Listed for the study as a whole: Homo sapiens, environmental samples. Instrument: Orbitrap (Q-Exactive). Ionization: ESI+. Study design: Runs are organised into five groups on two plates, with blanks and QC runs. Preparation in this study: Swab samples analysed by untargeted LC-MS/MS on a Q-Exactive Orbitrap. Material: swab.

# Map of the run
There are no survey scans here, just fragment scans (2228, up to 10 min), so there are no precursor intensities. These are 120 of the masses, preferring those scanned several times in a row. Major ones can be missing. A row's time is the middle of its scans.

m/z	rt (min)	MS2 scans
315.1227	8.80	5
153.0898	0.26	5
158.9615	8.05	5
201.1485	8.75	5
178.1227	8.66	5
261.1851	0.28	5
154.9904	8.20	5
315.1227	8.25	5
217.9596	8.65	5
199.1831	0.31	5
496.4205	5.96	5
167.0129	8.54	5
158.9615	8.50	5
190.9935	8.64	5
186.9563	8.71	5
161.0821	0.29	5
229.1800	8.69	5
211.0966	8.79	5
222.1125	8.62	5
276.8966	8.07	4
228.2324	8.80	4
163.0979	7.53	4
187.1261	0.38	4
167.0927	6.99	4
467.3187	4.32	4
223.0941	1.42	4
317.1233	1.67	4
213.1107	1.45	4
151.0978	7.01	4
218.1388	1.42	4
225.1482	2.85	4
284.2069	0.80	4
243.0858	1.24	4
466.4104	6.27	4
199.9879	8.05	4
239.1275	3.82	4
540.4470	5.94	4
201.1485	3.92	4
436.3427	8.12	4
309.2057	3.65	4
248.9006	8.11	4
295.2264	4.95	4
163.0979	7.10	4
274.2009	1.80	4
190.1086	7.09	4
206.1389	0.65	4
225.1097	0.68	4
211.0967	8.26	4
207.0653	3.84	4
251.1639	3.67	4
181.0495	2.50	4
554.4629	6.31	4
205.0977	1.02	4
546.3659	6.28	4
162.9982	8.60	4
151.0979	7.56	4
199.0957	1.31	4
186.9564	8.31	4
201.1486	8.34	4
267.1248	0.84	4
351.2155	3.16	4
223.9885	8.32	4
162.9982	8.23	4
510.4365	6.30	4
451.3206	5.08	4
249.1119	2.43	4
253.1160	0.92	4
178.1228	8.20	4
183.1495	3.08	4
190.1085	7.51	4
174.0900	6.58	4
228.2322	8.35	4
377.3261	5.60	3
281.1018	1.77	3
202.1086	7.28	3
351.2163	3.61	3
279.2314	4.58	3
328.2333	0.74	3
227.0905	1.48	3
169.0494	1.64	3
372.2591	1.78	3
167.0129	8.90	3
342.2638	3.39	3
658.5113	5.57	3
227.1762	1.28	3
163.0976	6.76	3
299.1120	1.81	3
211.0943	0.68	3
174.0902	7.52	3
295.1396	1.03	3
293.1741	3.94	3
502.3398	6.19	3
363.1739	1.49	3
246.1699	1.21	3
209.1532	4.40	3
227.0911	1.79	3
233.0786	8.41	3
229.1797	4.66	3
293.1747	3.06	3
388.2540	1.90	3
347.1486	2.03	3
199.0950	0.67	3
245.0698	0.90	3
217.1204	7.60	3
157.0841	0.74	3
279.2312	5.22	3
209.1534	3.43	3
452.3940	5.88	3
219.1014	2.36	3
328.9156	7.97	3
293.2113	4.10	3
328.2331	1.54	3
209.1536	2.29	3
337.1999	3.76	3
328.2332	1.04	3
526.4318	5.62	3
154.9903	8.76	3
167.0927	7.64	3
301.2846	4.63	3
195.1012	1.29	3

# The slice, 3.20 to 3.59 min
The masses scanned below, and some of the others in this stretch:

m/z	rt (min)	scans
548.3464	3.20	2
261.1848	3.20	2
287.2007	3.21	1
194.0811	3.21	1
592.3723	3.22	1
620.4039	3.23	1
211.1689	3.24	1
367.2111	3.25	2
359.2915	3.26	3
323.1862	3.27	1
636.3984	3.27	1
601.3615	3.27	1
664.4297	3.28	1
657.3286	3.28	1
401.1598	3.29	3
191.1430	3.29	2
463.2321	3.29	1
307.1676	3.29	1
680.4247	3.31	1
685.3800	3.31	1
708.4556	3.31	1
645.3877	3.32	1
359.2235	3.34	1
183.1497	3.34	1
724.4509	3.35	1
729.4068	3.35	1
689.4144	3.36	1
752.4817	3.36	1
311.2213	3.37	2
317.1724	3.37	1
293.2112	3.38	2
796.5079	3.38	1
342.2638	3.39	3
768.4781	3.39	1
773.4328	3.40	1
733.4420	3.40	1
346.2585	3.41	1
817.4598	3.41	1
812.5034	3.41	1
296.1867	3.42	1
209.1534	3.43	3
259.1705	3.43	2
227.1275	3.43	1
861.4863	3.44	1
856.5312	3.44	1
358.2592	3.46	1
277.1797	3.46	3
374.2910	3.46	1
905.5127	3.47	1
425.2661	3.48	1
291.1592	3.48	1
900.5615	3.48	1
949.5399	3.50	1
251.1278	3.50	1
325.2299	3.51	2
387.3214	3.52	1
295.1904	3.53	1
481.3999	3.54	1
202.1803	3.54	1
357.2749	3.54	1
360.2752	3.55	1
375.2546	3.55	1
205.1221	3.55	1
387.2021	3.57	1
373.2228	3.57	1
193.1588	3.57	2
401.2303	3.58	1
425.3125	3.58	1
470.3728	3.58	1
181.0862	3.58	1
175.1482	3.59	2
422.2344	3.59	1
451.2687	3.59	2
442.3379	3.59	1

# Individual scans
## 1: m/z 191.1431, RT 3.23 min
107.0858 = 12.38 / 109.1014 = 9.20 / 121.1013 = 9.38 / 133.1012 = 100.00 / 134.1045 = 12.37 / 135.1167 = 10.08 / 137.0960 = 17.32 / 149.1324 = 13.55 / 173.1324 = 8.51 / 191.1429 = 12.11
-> Composition C13H19O+; not identified further. (p = 1.00).
Peak formulas, by exact mass:
  191.1429 C13H19O+ precursor
  173.1324 C13H17+ (loss of H2O)
  149.1324 C11H17+ (loss of C2H2O)
  137.0960 C9H13O+ (loss of C4H6)
  135.1167 C10H15+ (loss of C3H4O)
  133.1012 C10H13+ (loss of C3H6O)
  121.1013 C9H13+ (loss of C4H6O)
  109.1014 C8H13+ (loss of C5H6O)
  107.0858 C8H11+ (loss of C5H8O)
Structure candidates, most likely first:
  CC1=CC(=O)CC(C)(C)C1C=CC(C)O as [M+H-H2O]+ (4%)
  4-(2,6,6-Trimethylcyclohexa-1,3-dienyl)but-3-en-2-one, CC(=O)C=CC1=C(C)C=CCC1(C)C as [M+H]+ (4%)
  CC(=O)C=CC1C(C)=CCC(O)C1(C)C as [M+H-H2O]+ (4%)
  Megastigmatrienone, C=CC=CC1C(C)=CC(=O)CC1(C)C as [M+H]+ (3%)
  other (85%)

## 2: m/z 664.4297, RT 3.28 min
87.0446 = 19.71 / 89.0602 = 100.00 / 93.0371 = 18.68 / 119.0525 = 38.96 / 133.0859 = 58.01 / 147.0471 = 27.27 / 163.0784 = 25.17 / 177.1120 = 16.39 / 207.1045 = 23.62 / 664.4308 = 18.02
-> Best ion formula, uncertain: C30H66NO12S+. The call may need more than this one scan. (p = 0.56).
Peak formulas, by exact mass:
  664.4308 C30H66NO12S+ precursor
  177.1120 C8H17O4+
  163.0784 C7H15O2S+
  147.0471 C6H11O2S+
  133.0859 C6H13O3+
  119.0525 C5H11OS+
  93.0371 C3H9OS+
  89.0602 C4H9O2+
  87.0446 C4H7O2+

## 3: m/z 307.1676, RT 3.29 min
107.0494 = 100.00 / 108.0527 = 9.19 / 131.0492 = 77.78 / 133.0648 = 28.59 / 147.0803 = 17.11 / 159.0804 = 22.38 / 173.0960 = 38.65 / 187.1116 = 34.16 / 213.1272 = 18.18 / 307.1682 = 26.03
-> Composition C21H23O2+; not identified further. (p = 0.98).
Peak formulas, by exact mass:
  307.1682 C21H23O2+ precursor
  213.1272 C15H17O+ (loss of C6H6O)
  187.1116 C13H15O+ (loss of C8H8O)
  173.0960 C12H13O+ (loss of C9H10O)
  159.0804 C11H11O+ (loss of C10H12O)
  147.0803 C10H11O+ (loss of C11H12O)
  133.0648 C9H9O+ (loss of C12H14O)
  131.0492 C9H7O+ (loss of C12H16O)
  107.0494 C7H7O+

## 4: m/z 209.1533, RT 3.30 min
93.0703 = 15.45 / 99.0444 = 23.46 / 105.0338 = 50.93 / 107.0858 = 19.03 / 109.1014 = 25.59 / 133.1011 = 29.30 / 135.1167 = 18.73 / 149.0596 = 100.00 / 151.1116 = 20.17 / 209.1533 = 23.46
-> C13H21O2+; most likely C13H20O2 as [M+H]+. No structure assigned. (p = 0.86).
Peak formulas, by exact mass:
  209.1533 C13H21O2+ precursor
  151.1116 C10H15O+ (loss of C3H6O)
  135.1167 C10H15+ (loss of C3H6O2)
  133.1011 C10H13+ (loss of C3H8O2)
  109.1014 C8H13+ (loss of C5H8O2)
  107.0858 C8H11+ (loss of C5H10O2)
  105.0338 C7H5O+
  99.0444 C5H7O2+ (loss of C8H14)
  93.0703 C7H9+ (loss of C6H12O2)

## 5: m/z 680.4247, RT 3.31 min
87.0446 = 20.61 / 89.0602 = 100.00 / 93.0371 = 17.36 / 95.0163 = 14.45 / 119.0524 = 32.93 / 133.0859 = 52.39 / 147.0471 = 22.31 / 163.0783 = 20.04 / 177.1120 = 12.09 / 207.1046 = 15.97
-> Fragments with one fitting formula: 133.0859 C6H13O3+, 89.0602 C4H9O2+, 87.0446 C4H7O2+. No confident formula. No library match.

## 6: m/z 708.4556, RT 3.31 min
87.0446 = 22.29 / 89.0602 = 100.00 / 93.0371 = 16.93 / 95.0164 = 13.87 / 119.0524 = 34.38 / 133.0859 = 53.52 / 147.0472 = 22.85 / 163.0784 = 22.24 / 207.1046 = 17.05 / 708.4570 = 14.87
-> Fragments with one fitting formula: 133.0859 C6H13O3+, 89.0602 C4H9O2+, 87.0446 C4H7O2+. No confident formula. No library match.

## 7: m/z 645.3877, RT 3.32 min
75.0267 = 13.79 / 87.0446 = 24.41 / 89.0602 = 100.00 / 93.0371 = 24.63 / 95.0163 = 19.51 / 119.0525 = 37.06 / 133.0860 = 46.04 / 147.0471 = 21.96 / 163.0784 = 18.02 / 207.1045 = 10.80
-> Fragments with one fitting formula: 133.0860 C6H13O3+, 89.0602 C4H9O2+, 87.0446 C4H7O2+. No confident formula. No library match.

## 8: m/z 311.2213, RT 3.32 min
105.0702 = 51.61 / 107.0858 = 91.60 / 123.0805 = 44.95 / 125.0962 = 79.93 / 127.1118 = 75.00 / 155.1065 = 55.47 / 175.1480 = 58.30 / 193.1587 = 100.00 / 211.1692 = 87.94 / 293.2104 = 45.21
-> Composition C18H31O4+; not identified further. (p = 1.00).
Peak formulas, by exact mass:
  293.2104 C18H29O3+ (loss of H2O)
  211.1692 C13H23O2+ (loss of C5H8O2)
  193.1587 C13H21O+ (loss of C5H10O3)
  175.1480 C13H19+ (loss of C5H12O4)
  155.1065 C9H15O2+ (loss of C9H16O2)
  127.1118 C8H15O+ (loss of C10H16O3)
  125.0962 C8H13O+ (loss of C10H18O3)
  107.0858 C8H11+
  105.0702 C8H9+

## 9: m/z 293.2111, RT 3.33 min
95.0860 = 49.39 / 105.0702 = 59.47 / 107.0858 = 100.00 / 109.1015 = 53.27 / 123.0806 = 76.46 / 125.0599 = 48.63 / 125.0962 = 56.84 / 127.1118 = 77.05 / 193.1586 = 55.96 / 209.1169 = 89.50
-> Composition C18H29O3+; not identified further. (p = 1.00).
Peak formulas, by exact mass:
  209.1169 C12H17O3+ (loss of C6H12)
  193.1586 C13H21O+ (loss of C5H8O2)
  127.1118 C8H15O+ (loss of C10H14O2)
  125.0962 C8H13O+ (loss of C10H16O2)
  125.0599 C7H9O2+ (loss of C11H20O)
  109.1015 C8H13+ (loss of C10H16O3)
  107.0858 C8H11+ (loss of C10H18O3)
  105.0702 C8H9+ (loss of C10H20O3)
  95.0860 C7H11+ (loss of C11H18O3)

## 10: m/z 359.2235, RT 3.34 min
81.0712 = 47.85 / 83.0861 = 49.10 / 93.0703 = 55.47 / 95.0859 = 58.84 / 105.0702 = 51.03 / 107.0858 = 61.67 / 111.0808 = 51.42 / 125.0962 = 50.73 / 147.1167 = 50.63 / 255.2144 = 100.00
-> C22H31O4+; most likely C22H30O4 as [M+H]+. No structure assigned. (p = 0.89).
Peak formulas, by exact mass:
  147.1167 C11H15+
  125.0962 C8H13O+
  111.0808 C7H11O+
  107.0858 C8H11+
  105.0702 C8H9+
  95.0859 C7H11+
  93.0703 C7H9+
  83.0861 C6H11+

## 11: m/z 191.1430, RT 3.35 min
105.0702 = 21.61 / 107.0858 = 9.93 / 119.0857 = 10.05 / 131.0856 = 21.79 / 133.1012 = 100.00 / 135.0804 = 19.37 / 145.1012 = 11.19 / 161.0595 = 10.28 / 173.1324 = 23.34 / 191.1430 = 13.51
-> Composition C13H19O+; not identified further. (p = 1.00).
Peak formulas, by exact mass:
  191.1430 C13H19O+ precursor
  173.1324 C13H17+ (loss of H2O)
  145.1012 C11H13+ (loss of C2H6O)
  133.1012 C10H13+ (loss of C3H6O)
  131.0856 C10H11+ (loss of C3H8O)
  119.0857 C9H11+ (loss of C4H8O)
  107.0858 C8H11+ (loss of C5H8O)
  105.0702 C8H9+ (loss of C5H10O)

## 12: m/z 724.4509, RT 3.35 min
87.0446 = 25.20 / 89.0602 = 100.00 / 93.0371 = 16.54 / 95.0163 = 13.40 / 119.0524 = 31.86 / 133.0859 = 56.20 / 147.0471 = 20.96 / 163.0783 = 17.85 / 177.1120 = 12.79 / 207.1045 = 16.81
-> Fragments with one fitting formula: 133.0859 C6H13O3+, 89.0602 C4H9O2+, 87.0446 C4H7O2+. No confident formula. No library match.

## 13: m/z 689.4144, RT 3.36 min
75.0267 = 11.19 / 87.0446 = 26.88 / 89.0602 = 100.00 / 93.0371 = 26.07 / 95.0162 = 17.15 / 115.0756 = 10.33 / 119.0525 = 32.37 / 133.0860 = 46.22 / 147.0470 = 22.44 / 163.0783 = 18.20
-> Fragments with one fitting formula: 133.0860 C6H13O3+, 115.0756 C6H11O2+, 89.0602 C4H9O2+, 87.0446 C4H7O2+. No confident formula. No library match.

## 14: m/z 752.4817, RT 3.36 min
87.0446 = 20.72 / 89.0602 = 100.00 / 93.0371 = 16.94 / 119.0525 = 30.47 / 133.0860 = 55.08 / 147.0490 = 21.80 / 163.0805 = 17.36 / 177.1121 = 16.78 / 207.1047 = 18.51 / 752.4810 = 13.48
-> Fragments with one fitting formula: 133.0860 C6H13O3+, 89.0602 C4H9O2+, 87.0446 C4H7O2+. No confident formula. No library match.

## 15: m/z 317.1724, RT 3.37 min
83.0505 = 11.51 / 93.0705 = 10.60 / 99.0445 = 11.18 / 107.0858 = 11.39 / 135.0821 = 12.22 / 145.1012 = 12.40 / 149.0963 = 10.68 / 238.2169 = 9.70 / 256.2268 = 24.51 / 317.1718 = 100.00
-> Best ion formula, uncertain: C17H26NaO4+.

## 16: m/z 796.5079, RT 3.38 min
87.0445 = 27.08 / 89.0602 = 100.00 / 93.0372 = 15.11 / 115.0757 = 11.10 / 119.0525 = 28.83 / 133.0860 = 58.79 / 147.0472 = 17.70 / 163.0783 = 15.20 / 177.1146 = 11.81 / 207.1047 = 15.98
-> Fragments with one fitting formula: 133.0860 C6H13O3+, 115.0757 C6H11O2+, 89.0602 C4H9O2+, 87.0445 C4H7O2+. No confident formula. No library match.

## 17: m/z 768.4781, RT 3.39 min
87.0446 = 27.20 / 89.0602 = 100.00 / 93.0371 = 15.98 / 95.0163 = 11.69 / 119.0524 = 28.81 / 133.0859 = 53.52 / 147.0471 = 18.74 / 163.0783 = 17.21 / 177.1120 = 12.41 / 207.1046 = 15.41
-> Fragments with one fitting formula: 133.0859 C6H13O3+, 89.0602 C4H9O2+, 87.0446 C4H7O2+. No confident formula. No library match.

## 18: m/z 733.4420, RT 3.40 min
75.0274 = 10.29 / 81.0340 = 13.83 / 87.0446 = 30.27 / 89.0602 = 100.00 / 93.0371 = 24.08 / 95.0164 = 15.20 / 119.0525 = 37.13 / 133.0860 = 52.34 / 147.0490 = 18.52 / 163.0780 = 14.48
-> Fragments with one fitting formula: 133.0860 C6H13O3+, 89.0602 C4H9O2+, 87.0446 C4H7O2+, 81.0340 C5H5O+. No confident formula. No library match.

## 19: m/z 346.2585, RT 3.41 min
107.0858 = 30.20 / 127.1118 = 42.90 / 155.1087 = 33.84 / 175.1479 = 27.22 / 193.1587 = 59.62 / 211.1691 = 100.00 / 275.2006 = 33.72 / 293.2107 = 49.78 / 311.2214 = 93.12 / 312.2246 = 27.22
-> C18H36NO5+; most likely C18H32O5 as [M+NH4]+. No structure assigned. (p = 0.91).
Peak formulas, by exact mass:
  311.2214 C18H31O4+ (loss of H2O + NH3)
  293.2107 C18H29O3+ (loss of 2 H2O + NH3)
  275.2006 C18H27O2+
  211.1691 C13H23O2+ (loss of C5H13NO3)
  175.1479 C13H19+
  127.1118 C8H15O+
  107.0858 C8H11+

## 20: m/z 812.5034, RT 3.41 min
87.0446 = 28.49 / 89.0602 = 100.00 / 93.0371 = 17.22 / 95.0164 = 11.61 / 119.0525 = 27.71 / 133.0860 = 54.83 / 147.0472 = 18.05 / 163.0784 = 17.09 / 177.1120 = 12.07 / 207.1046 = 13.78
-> Fragments with one fitting formula: 133.0860 C6H13O3+, 89.0602 C4H9O2+, 87.0446 C4H7O2+. No confident formula. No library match.

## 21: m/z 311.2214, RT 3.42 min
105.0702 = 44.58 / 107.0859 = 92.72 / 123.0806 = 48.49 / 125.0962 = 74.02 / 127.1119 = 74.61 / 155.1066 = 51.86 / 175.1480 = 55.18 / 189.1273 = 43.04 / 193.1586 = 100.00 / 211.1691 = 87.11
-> Appears at about the same time as scan 19, and the two masses fit one molecule, C18H32O5, as [M+NH4]+ there and [M+H-H2O]+ here. That would make the ion C18H31O4+.
Peak formulas, by exact mass:
  211.1691 C13H23O2+ (loss of C5H8O2)
  193.1586 C13H21O+ (loss of C5H10O3)
  175.1480 C13H19+ (loss of C5H12O4)
  155.1066 C9H15O2+ (loss of C9H16O2)
  127.1119 C8H15O+ (loss of C10H16O3)
  125.0962 C8H13O+ (loss of C10H18O3)
  107.0859 C8H11+
  105.0702 C8H9+

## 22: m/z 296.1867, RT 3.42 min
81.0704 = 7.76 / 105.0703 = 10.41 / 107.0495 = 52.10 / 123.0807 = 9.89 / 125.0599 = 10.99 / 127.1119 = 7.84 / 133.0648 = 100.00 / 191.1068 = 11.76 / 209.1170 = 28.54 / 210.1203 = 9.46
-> Best ion formula, uncertain: C16H26NO4+. (p = 0.77).
Peak formulas, by exact mass:
  209.1170 C12H17O3+ (loss of C4H9NO)
  191.1068 C12H15O2+ (loss of C4H11NO2)
  133.0648 C9H9O+ (loss of C7H17NO3)
  127.1119 C8H15O+ (loss of C8H11NO3)
  125.0599 C7H9O2+ (loss of C9H17NO2)
  107.0495 C7H7O+ (loss of C9H19NO3)
  105.0703 C8H9+ (loss of C8H17NO4)
  81.0704 C6H9+

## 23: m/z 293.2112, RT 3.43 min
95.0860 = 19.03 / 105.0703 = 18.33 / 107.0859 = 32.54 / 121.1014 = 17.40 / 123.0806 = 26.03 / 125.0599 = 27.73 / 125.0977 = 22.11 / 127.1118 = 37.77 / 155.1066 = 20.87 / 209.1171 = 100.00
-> Appears at about the same time as scan 19, and the two masses fit one molecule, C18H32O5, as [M+NH4]+ there and [M+H-2H2O]+ here. So this ion is probably C18H29O3+.
Peak formulas, by exact mass:
  209.1171 C12H17O3+ (loss of C6H12)
  155.1066 C9H15O2+ (loss of C9H14O)
  127.1118 C8H15O+ (loss of C10H14O2)
  125.0599 C7H9O2+ (loss of C11H20O)
  121.1014 C9H13+ (loss of C9H16O3)
  107.0859 C8H11+ (loss of C10H18O3)
  105.0703 C8H9+ (loss of C10H20O3)
  95.0860 C7H11+ (loss of C11H18O3)

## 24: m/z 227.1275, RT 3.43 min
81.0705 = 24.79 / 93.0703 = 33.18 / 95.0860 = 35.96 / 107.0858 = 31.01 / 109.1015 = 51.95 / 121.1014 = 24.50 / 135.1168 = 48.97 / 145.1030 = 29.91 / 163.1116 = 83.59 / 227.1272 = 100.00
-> C12H19O4+; most likely C12H18O4 as [M+H]+. No structure assigned. (p = 0.98).
Peak formulas, by exact mass:
  227.1272 C12H19O4+ precursor
  163.1116 C11H15O+ (loss of CH2O2 + H2O)
  135.1168 C10H15+ (loss of C2H4O4)
  121.1014 C9H13+ (loss of C3H6O4)
  109.1015 C8H13+ (loss of C4H6O4)
  107.0858 C8H11+ (loss of C4H8O4)
  95.0860 C7H11+ (loss of C5H8O4)
  93.0703 C7H9+ (loss of C5H10O4)
  81.0705 C6H9+ (loss of C6H10O4)

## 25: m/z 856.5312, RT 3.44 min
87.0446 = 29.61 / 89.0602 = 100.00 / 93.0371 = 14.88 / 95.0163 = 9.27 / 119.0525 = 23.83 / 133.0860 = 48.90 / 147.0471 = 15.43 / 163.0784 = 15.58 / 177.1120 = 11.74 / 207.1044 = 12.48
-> Fragments with one fitting formula: 133.0860 C6H13O3+, 89.0602 C4H9O2+, 87.0446 C4H7O2+. No confident formula. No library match.

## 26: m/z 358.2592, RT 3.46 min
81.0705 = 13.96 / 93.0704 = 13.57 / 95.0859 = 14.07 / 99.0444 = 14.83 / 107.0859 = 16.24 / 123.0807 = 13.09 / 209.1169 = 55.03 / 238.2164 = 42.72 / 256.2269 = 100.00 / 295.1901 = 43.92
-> Best ion formula, uncertain: C19H36NO5+. This scan alone may not settle the call. (p = 0.75).
Peak formulas, by exact mass:
  295.1901 C17H27O4+
  256.2269 C15H30NO2+ (loss of C4H6O3)
  238.2164 C15H28NO+ (loss of C4H8O4)
  107.0859 C8H11+
  99.0444 C5H7O2+
  95.0859 C7H11+
  93.0704 C7H9+
  81.0705 C6H9+

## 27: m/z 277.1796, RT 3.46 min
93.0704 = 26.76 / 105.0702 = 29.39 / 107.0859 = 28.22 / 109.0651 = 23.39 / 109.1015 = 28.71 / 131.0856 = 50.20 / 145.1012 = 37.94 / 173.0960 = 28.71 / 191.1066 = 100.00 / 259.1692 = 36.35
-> Level 3: related to the [M+H-2H2O]+ ion of Dihydroartemisinin, CC1CCC2C(C)C(O)OC3OC4(C)CCC1C32OO4, with +C2H4 (+28.0313 Da). Ion formula C17H25O3+. Treat the relationship as a lead only.
Peak formulas, by exact mass:
  259.1692 C17H23O2+ (loss of H2O)
  191.1066 C12H15O2+ (loss of C5H10O)
  173.0960 C12H13O+ (loss of C5H12O2)
  145.1012 C11H13+ (loss of C6H12O3)
  131.0856 C10H11+ (loss of C7H14O3)
  109.1015 C8H13+ (loss of C9H12O3)
  109.0651 C7H9O+ (loss of C10H16O2)
  107.0859 C8H11+ (loss of C9H14O3)
  105.0702 C8H9+ (loss of C9H16O3)
  93.0704 C7H9+ (loss of C10H16O3)

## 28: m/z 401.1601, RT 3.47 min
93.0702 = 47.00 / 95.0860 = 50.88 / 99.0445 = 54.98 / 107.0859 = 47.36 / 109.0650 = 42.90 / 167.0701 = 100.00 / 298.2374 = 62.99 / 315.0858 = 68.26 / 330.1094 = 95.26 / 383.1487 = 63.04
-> Best ion formula, uncertain: C22H25O7+. (p = 0.83).
Peak formulas, by exact mass:
  383.1487 C22H23O6+ (loss of H2O)
  330.1094 C18H18O6+•
  315.0858 C17H15O6+ (loss of C5H10O)
  167.0701 C9H11O3+
  109.0650 C7H9O+
  107.0859 C8H11+
  99.0445 C5H7O2+
  95.0860 C7H11+
  93.0702 C7H9+

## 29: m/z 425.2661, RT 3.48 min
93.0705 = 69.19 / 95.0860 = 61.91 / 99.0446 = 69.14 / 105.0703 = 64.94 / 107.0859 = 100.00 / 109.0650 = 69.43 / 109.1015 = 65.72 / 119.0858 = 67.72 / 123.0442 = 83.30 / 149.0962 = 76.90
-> Best ion formula, uncertain: C25H38NaO4+. (p = 0.85).
Peak formulas, by exact mass:
  149.0962 C10H13O+
  123.0442 C7H7O2+
  119.0858 C9H11+
  109.1015 C8H13+
  109.0650 C7H9O+
  107.0859 C8H11+
  105.0703 C8H9+
  99.0446 C5H7O2+
  95.0860 C7H11+
  93.0705 C7H9+

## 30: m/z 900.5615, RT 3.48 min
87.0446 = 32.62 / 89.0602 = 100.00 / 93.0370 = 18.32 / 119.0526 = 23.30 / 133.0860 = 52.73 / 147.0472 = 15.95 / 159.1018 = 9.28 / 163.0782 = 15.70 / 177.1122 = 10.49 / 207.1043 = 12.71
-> Fragments with one fitting formula: 159.1018 C8H15O3+, 133.0860 C6H13O3+, 89.0602 C4H9O2+, 87.0446 C4H7O2+. No confident formula. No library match.

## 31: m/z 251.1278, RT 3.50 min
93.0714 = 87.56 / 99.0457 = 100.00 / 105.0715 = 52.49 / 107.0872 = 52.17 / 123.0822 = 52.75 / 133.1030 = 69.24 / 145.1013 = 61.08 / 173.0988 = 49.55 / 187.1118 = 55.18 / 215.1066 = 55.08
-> Best ion formula, uncertain: C14H19O4+. Possibly formed in the source. Much of the strong signal is not assigned to this ion.

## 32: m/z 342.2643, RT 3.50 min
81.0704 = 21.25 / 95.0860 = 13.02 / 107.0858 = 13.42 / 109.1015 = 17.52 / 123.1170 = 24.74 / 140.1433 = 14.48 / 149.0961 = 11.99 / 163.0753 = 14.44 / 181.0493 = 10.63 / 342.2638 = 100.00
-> Best ion formula, uncertain: C19H36NO4+. (p = 0.66).
Peak formulas, by exact mass:
  342.2638 C19H36NO4+ precursor
  163.0753 C10H11O2+
  149.0961 C10H13O+
  140.1433 C9H18N+
  123.1170 C9H15+
  109.1015 C8H13+
  107.0858 C8H11+
  95.0860 C7H11+
  81.0704 C6H9+

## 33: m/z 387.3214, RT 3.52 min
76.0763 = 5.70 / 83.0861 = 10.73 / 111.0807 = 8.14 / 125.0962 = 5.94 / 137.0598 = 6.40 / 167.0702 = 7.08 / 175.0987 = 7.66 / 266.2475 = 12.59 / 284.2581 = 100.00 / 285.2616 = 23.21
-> C21H43N2O4+; most likely C21H42N2O4 as [M+H]+. No structure assigned. (p = 0.78). Likely class: Carboxylic acids and derivatives.
Peak formulas, by exact mass:
  284.2581 C17H34NO2+ (loss of C4H9NO2)
  266.2475 C17H32NO+ (loss of C4H11NO3)
  167.0702 C9H11O3+
  137.0598 C8H9O2+
  125.0962 C8H13O+
  111.0807 C7H11O+
  83.0861 C6H11+
  76.0763 C3H10NO+
Structure candidates for C21H42N2O4 [M+H]+, most likely first:
  CCCCCCCCCCCC(O)CC(=O)NCCC[N+](C)(C)CC(=O)[O-] (in silico) (7%)
  C[N+](C)(CCCNC(=O)CCCCCCCCCCCCCO)CC(=O)[O-] (in silico) (3%)
  other (90%)

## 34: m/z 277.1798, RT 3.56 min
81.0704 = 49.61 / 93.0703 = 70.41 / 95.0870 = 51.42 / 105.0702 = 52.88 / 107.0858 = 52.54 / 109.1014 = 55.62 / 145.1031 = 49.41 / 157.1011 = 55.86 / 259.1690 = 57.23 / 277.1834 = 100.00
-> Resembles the [M+H]+ spectrum of Medrysone (CC(=O)C1CCC2C3CC(C)C4=CC(=O)CCC4(C)C3C(O)CC12C, m/z 345.2424); the precursor differs by -C5H8. Likely C17H24O3, observed as [M+H]+. The link is tentative.
Peak formulas, by exact mass:
  277.1834 C17H25O3+ precursor
  259.1690 C17H23O2+ (loss of H2O)
  157.1011 C12H13+ (loss of C5H12O3)
  109.1014 C8H13+ (loss of C9H12O3)
  107.0858 C8H11+ (loss of C9H14O3)
  105.0702 C8H9+ (loss of C9H16O3)
  93.0703 C7H9+ (loss of C10H16O3)
  81.0704 C6H9+ (loss of C11H16O3)

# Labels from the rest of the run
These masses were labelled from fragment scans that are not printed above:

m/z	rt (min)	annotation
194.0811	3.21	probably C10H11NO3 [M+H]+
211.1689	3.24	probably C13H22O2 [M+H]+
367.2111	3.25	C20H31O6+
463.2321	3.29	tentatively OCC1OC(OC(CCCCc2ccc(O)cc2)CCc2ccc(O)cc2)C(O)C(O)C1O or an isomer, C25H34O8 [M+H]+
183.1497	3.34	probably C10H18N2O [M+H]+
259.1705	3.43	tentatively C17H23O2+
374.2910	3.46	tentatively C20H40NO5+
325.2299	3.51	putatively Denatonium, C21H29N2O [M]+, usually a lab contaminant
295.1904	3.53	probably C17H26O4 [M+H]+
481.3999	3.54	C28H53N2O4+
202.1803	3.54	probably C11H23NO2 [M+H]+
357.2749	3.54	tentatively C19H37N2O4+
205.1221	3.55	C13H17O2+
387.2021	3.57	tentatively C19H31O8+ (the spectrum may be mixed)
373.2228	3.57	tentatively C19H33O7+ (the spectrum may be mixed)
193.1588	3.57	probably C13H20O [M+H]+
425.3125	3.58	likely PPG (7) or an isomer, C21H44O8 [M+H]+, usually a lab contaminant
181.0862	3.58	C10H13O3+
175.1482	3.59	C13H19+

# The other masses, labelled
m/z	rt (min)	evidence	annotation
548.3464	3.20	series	probably a PEG-type polymer or detergent, in a series 44.026 Da apart in neutral mass
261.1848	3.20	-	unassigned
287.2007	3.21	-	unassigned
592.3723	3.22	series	probably a PEG-type polymer or detergent, in a series 44.026 Da apart in neutral mass
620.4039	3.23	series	probably a PEG-type polymer or detergent, in a series 44.026 Da apart in neutral mass
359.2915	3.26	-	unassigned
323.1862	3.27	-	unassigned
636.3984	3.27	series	probably a PEG-type polymer or detergent, in a series 44.026 Da apart in neutral mass
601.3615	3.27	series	probably a PEG-type polymer or detergent, in a series 44.026 Da apart in neutral mass
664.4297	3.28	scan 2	tentatively C30H66NO12S+, in a PEG-type series, so probably a contaminant
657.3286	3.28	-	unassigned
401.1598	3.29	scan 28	tentatively C22H25O7+
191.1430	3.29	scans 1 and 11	C13H19O+
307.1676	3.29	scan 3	C21H23O2+
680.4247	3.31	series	probably a PEG-type polymer or detergent, in a series 44.026 Da apart in neutral mass
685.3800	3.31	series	probably a PEG-type polymer or detergent, in a series 44.026 Da apart in neutral mass
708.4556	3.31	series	probably a PEG-type polymer or detergent, in a series 44.026 Da apart in neutral mass
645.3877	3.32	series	probably a PEG-type polymer or detergent, in a series 44.026 Da apart in neutral mass
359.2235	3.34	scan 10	probably C22H30O4 [M+H]+
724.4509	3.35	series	probably a PEG-type polymer or detergent, in a series 44.026 Da apart in neutral mass
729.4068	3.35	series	probably a PEG-type polymer or detergent, in a series 44.026 Da apart in neutral mass
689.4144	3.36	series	probably a PEG-type polymer or detergent, in a series 44.026 Da apart in neutral mass
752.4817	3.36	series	probably a PEG-type polymer or detergent, in a series 44.026 Da apart in neutral mass
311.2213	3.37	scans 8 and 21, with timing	probably [M+H-H2O]+ of the molecule that gives 346.2585 (C18H32O5)
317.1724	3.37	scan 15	tentatively C17H26NaO4+
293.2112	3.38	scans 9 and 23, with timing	probably [M+H-2H2O]+ of the molecule that gives 346.2585 (C18H32O5)
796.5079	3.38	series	probably a PEG-type polymer or detergent, in a series 44.026 Da apart in neutral mass
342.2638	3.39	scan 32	tentatively C19H36NO4+
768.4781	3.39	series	probably a PEG-type polymer or detergent, in a series 44.026 Da apart in neutral mass
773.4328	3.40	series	probably a PEG-type polymer or detergent, in a series 44.026 Da apart in neutral mass
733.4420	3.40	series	probably a PEG-type polymer or detergent, in a series 44.026 Da apart in neutral mass
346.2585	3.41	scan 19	probably C18H32O5 [M+NH4]+
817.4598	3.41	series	probably a PEG-type polymer or detergent, in a series 44.026 Da apart in neutral mass
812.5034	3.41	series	probably a PEG-type polymer or detergent, in a series 44.026 Da apart in neutral mass
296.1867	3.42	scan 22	tentatively C16H26NO4+
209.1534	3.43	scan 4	probably C13H20O2 [M+H]+
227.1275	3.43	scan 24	probably C12H18O4 [M+H]+
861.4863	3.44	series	probably a PEG-type polymer or detergent, in a series 44.026 Da apart in neutral mass
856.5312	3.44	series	probably a PEG-type polymer or detergent, in a series 44.026 Da apart in neutral mass
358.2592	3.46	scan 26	tentatively C19H36NO5+
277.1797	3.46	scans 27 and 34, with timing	probably [M+H-H2O]+ of the molecule that gives 295.1904 (C17H26O4)
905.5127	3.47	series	probably a PEG-type polymer or detergent, in a series 44.026 Da apart in neutral mass
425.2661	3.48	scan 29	tentatively C25H38NaO4+
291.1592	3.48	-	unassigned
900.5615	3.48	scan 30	unassigned
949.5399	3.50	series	probably a PEG-type polymer or detergent, in a series 44.026 Da apart in neutral mass
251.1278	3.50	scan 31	tentatively C14H19O4+ (the spectrum may be mixed)
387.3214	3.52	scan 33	probably C21H42N2O4 [M+H]+
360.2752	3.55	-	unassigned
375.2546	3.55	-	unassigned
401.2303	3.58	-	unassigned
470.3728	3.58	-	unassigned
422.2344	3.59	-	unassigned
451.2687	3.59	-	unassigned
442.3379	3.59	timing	probably [M+NH4]+ of the molecule that gives 425.3125 (likely PPG (7) or an isomer), usually a lab contaminant

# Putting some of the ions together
- At 3.41 min, 3 masses probably come from one molecule, C18H32O5: 346.2585 [M+NH4]+, 311.2213 [M+H-H2O]+ and 293.2112 [M+H-2H2O]+.
- At 3.53 min, 2 masses probably come from one molecule, C17H26O4: 295.1904 [M+H]+ and 277.1797 [M+H-H2O]+.
- At 3.58 min, 2 masses probably come from one molecule, likely PPG (7) or an isomer (C21H44O8), usually a lab contaminant: 425.3125 [M+H]+ and 442.3379 [M+NH4]+.